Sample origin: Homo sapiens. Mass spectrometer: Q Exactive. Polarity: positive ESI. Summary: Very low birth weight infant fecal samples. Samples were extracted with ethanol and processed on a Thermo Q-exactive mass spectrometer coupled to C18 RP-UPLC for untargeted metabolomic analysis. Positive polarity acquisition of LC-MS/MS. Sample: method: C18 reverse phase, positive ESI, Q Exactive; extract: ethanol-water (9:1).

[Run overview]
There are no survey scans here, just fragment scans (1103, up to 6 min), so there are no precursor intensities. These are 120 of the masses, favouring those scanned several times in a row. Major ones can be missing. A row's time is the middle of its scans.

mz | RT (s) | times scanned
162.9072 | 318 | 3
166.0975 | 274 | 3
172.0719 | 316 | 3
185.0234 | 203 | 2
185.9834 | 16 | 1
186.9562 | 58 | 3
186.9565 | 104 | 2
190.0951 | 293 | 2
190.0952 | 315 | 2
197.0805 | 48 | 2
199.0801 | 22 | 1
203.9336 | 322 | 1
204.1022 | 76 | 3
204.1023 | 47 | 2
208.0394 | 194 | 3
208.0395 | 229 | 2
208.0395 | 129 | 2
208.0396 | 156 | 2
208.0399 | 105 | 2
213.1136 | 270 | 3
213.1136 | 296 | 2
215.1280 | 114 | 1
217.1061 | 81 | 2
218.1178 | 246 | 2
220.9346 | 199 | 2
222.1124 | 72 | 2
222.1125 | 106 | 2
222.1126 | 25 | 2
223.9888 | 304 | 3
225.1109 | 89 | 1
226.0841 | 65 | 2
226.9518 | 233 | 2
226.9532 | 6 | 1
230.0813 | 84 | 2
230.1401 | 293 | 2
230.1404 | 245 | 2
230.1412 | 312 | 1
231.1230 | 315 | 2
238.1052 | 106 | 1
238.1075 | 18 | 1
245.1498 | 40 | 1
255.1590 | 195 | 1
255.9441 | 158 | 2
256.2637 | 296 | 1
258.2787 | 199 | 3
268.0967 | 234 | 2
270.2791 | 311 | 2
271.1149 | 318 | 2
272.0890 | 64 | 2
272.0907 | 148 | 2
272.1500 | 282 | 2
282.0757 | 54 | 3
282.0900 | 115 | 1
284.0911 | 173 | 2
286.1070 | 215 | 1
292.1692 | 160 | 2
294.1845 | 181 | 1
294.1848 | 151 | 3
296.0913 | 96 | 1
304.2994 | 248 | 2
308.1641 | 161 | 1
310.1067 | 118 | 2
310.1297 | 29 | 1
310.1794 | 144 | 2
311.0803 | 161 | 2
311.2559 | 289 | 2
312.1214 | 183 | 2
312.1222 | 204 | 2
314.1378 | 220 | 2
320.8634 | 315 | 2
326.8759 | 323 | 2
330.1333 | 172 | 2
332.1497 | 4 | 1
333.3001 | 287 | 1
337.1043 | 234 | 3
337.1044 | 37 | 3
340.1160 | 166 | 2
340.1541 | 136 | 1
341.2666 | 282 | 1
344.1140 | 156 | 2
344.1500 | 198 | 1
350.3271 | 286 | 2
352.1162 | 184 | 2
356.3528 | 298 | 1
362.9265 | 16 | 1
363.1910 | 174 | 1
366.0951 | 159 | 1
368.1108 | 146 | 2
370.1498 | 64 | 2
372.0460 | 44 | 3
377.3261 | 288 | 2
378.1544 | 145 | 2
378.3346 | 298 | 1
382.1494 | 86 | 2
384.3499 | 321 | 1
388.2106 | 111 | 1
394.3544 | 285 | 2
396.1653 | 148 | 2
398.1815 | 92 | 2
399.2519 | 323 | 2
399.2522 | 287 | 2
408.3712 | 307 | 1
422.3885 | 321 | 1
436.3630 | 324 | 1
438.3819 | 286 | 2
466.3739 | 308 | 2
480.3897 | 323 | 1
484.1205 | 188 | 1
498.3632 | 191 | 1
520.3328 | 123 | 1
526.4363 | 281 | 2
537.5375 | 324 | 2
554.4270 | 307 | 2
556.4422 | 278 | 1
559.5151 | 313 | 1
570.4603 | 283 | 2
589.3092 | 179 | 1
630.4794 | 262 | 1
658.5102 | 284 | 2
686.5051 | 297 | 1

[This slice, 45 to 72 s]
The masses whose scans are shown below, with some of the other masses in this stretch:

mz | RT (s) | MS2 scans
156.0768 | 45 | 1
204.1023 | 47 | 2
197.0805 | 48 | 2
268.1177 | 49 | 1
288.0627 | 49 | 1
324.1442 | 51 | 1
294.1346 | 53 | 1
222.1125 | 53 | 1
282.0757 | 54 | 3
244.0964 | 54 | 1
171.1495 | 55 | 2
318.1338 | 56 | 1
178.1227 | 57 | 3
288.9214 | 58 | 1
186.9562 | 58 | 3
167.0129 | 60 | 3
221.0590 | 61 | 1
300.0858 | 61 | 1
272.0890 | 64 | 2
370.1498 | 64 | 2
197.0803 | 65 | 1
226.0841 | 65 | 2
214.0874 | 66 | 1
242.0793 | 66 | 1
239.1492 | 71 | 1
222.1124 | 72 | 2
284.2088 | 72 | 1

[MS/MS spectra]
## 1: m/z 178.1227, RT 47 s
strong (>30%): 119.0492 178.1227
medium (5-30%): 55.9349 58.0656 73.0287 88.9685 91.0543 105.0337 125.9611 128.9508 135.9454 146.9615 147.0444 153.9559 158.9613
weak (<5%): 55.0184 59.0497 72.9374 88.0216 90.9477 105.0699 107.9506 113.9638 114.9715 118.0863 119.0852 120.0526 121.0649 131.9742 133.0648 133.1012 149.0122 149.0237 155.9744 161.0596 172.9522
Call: Likely trimethyl(phenacyl)azanium, C[N+](C)(C)CC(=O)c1ccccc1 (C11H16NO, [M]+).

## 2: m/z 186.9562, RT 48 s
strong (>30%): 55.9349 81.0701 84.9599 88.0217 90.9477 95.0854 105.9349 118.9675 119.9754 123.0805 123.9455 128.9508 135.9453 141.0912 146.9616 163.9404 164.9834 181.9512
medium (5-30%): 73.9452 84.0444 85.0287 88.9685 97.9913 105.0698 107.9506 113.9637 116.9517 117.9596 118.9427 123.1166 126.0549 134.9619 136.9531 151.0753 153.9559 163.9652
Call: Likely inorganic or metal-containing ion.

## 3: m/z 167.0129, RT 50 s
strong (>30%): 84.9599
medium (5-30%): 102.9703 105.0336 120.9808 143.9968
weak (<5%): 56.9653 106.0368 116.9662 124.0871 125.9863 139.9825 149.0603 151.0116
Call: Likely inorganic or metal-containing ion.

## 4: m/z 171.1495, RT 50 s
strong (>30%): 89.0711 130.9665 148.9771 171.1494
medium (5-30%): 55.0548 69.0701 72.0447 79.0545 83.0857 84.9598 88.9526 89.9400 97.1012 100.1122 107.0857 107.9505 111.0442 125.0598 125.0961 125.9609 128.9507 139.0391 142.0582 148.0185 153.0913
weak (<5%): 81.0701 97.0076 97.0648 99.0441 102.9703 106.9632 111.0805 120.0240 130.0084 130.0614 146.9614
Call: Tentative composition C9H19N2O+. A better scan would help confirm this. Some main peaks are unassigned, so the spectrum may be mixed.

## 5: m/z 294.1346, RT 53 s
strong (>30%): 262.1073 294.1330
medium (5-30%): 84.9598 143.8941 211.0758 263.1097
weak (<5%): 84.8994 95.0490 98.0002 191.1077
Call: Composition C15H20NO5+; not identified further. A better scan would help confirm this.
Annotated peaks:
- 294.1330 = C15H20NO5+ precursor
- 262.1073 = C14H16NO4+ (CH4O lost)
- 211.0758 = C14H11O2+
- 191.1077 = C12H15O2+ (C3H5NO3 lost)
- 95.0490 = C6H7O+ (C9H13NO4 lost)

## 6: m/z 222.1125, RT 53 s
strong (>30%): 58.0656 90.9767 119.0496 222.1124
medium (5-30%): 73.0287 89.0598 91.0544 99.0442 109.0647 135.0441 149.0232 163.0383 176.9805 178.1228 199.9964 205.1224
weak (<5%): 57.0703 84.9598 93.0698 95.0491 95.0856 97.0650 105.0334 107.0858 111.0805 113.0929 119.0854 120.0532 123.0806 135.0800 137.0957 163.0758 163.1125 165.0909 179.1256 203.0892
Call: Tentative composition C12H16NO3+.
Annotated peaks:
- 222.1124 = C12H16NO3+ precursor
- 178.1228 = C11H16NO+ (CO2 lost)
- 163.0758 = C10H11O2+ (C2H5NO lost)
- 163.0383 = C9H7O3+ (C3H9N lost)
- 149.0232 = C8H5O3+ (C4H11N lost)
- 135.0800 = C9H11O+ (C3H5NO2 lost)
- 135.0441 = C8H7O2+ (C4H9NO lost)
- 123.0806 = C8H11O+ (C4H5NO2 lost)
- 119.0854 = C9H11+ (C3H5NO3 lost)
- 119.0496 = C8H7O+ (C4H9NO2 lost)
- 111.0805 = C7H11O+ (C5H5NO2 lost)
- 109.0647 = C7H9O+ (C5H7NO2 lost)
- 99.0442 = C5H7O2+ (C7H9NO lost)
- 95.0491 = C6H7O+ (C6H9NO2 lost)
- 91.0544 = C7H7+ (C5H9NO3 lost)
- 73.0287 = C3H5O2+ (C9H11NO lost)
- 58.0656 = C3H8N+ (C9H8O3 lost)

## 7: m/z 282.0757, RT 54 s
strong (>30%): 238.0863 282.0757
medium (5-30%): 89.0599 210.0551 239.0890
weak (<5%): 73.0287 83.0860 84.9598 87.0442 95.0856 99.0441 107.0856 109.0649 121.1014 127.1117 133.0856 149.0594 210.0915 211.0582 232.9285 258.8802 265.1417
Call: Tentative composition C16H12NO4+.
Annotated peaks:
- 282.0757 = C16H12NO4+ precursor
- 238.0863 = C15H12NO2+ (CO2 lost)
- 210.0915 = C14H12NO+ (C2O3 lost)
- 210.0551 = C13H8NO2+ (C3H4O2 lost)

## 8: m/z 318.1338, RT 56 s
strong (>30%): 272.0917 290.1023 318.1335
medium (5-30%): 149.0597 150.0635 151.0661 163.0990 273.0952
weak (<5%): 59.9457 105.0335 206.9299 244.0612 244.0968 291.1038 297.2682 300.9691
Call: Ion C17H20NO5+, likely [M+H]+ of C17H19NO5; structure open. A better scan would help confirm this.
Annotated peaks:
- 318.1335 = C17H20NO5+ precursor
- 290.1023 = C15H16NO5+ (C2H4 lost)
- 272.0917 = C15H14NO4+ (C2H6O lost)
- 244.0968 = C14H14NO3+ (C3H6O2 lost)
- 244.0612 = C13H10NO4+ (C4H10O lost)
- 163.0990 = C10H13NO+•
- 149.0597 = C9H9O2+ (C8H11NO3 lost)
- 105.0335 = C7H5O+

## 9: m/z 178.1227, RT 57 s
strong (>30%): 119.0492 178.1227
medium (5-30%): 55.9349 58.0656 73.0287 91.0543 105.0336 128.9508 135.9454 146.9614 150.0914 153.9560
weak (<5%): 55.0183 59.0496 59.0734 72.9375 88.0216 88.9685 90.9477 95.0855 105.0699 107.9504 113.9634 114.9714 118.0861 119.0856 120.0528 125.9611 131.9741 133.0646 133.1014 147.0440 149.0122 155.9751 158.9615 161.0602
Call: Likely trimethyl(phenacyl)azanium, C[N+](C)(C)CC(=O)c1ccccc1 (C11H16NO, [M]+).
Structure candidates for C11H16NO [M]+, most likely first:
- trimethyl(phenacyl)azanium, C[N+](C)(C)CC(=O)c1ccccc1 75%
- not listed 25%
Annotated peaks:
- 178.1227 = C11H16NO+ precursor
- 150.0914 = C9H12NO+ (C2H4 lost)
- 119.0492 = C8H7O+ (piece *CC(=O)c1ccccc1)
- 105.0336 = C7H5O+ benzoyl
- 91.0543 = C7H7+ (C4H9NO lost)
- 59.0496 = C3H7O+ (C8H9N lost)
- 58.0656 = C3H8N+ dimethyliminium
- 55.0183 = C3H3O+ (C8H13N lost)

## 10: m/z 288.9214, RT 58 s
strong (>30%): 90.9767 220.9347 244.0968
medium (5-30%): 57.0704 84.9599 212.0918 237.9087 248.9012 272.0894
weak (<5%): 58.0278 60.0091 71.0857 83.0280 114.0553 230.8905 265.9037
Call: Likely inorganic or metal-containing ion. A better scan would help confirm this.

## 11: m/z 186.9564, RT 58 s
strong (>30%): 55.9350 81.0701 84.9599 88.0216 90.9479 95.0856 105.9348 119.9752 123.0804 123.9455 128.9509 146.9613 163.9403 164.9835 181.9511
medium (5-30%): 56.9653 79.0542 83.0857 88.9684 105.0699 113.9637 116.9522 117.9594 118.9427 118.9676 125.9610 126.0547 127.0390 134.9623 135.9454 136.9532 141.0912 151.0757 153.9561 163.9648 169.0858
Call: Likely inorganic or metal-containing ion.

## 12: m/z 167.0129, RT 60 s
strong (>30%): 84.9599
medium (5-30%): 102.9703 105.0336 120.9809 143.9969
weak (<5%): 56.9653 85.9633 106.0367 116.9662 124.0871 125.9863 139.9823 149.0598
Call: Likely inorganic or metal-containing ion.

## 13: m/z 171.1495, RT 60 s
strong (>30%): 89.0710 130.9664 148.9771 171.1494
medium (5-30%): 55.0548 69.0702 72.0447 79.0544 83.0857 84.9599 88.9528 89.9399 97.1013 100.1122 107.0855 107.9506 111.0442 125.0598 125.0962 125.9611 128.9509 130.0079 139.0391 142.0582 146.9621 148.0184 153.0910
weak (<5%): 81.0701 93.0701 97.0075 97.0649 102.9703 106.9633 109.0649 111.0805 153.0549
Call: Tentative composition C9H19N2O+. Some main peaks are unassigned, so the spectrum may be mixed.

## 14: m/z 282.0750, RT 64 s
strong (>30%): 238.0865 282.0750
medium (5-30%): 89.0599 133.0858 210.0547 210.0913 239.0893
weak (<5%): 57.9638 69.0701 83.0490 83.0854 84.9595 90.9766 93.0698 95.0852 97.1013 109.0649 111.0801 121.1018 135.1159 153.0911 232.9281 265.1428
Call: Tentative composition C16H12NO4+.
Annotated peaks:
- 282.0750 = C16H12NO4+ precursor
- 238.0865 = C15H12NO2+ (CO2 lost)
- 210.0913 = C14H12NO+ (C2O3 lost)
- 210.0547 = C13H8NO2+ (C3H4O2 lost)

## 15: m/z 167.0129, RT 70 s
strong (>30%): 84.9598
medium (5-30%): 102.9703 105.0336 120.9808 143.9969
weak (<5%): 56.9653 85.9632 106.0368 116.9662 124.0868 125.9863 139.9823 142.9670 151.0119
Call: Likely inorganic or metal-containing ion.

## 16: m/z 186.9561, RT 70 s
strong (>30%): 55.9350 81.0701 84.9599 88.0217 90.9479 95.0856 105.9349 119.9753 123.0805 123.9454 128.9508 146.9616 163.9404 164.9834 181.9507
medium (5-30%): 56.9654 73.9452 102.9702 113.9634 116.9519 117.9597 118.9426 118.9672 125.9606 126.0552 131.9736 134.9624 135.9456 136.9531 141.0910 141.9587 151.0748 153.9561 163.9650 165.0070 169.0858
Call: Likely inorganic or metal-containing ion.

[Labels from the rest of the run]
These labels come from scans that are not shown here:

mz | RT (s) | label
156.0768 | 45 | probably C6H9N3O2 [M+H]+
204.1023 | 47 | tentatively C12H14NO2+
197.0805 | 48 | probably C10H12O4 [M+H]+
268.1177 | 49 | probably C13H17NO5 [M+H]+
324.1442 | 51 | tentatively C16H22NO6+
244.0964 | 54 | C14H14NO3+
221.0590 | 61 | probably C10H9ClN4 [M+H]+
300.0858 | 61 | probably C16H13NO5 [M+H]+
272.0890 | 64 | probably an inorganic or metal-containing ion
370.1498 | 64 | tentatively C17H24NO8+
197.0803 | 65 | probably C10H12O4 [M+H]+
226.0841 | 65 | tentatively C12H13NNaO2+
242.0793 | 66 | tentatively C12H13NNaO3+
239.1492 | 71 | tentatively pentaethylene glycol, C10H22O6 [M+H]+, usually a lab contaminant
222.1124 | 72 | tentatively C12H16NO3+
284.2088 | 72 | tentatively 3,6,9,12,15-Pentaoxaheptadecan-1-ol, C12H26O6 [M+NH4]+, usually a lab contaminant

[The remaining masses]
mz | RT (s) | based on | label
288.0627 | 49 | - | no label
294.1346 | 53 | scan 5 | probably C15H20NO5+
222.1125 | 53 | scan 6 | tentatively C12H16NO3+
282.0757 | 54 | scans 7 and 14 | tentatively C16H12NO4+
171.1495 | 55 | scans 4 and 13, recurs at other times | tentatively C9H19N2O+ (the spectrum may be mixed) (perhaps background, or a peak's tail)
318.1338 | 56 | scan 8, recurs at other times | probably C17H19NO5 [M+H]+ (perhaps background, or a peak's tail)
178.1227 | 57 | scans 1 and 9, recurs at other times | likely trimethyl(phenacyl)azanium, C11H16NO [M]+ (perhaps background, or a peak's tail)
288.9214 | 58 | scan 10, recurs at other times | probably an inorganic or metal-containing ion (perhaps background, or a peak's tail)
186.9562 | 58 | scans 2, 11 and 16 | probably an inorganic or metal-containing ion
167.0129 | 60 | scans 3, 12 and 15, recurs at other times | probably an inorganic or metal-containing ion (perhaps background, or a peak's tail)
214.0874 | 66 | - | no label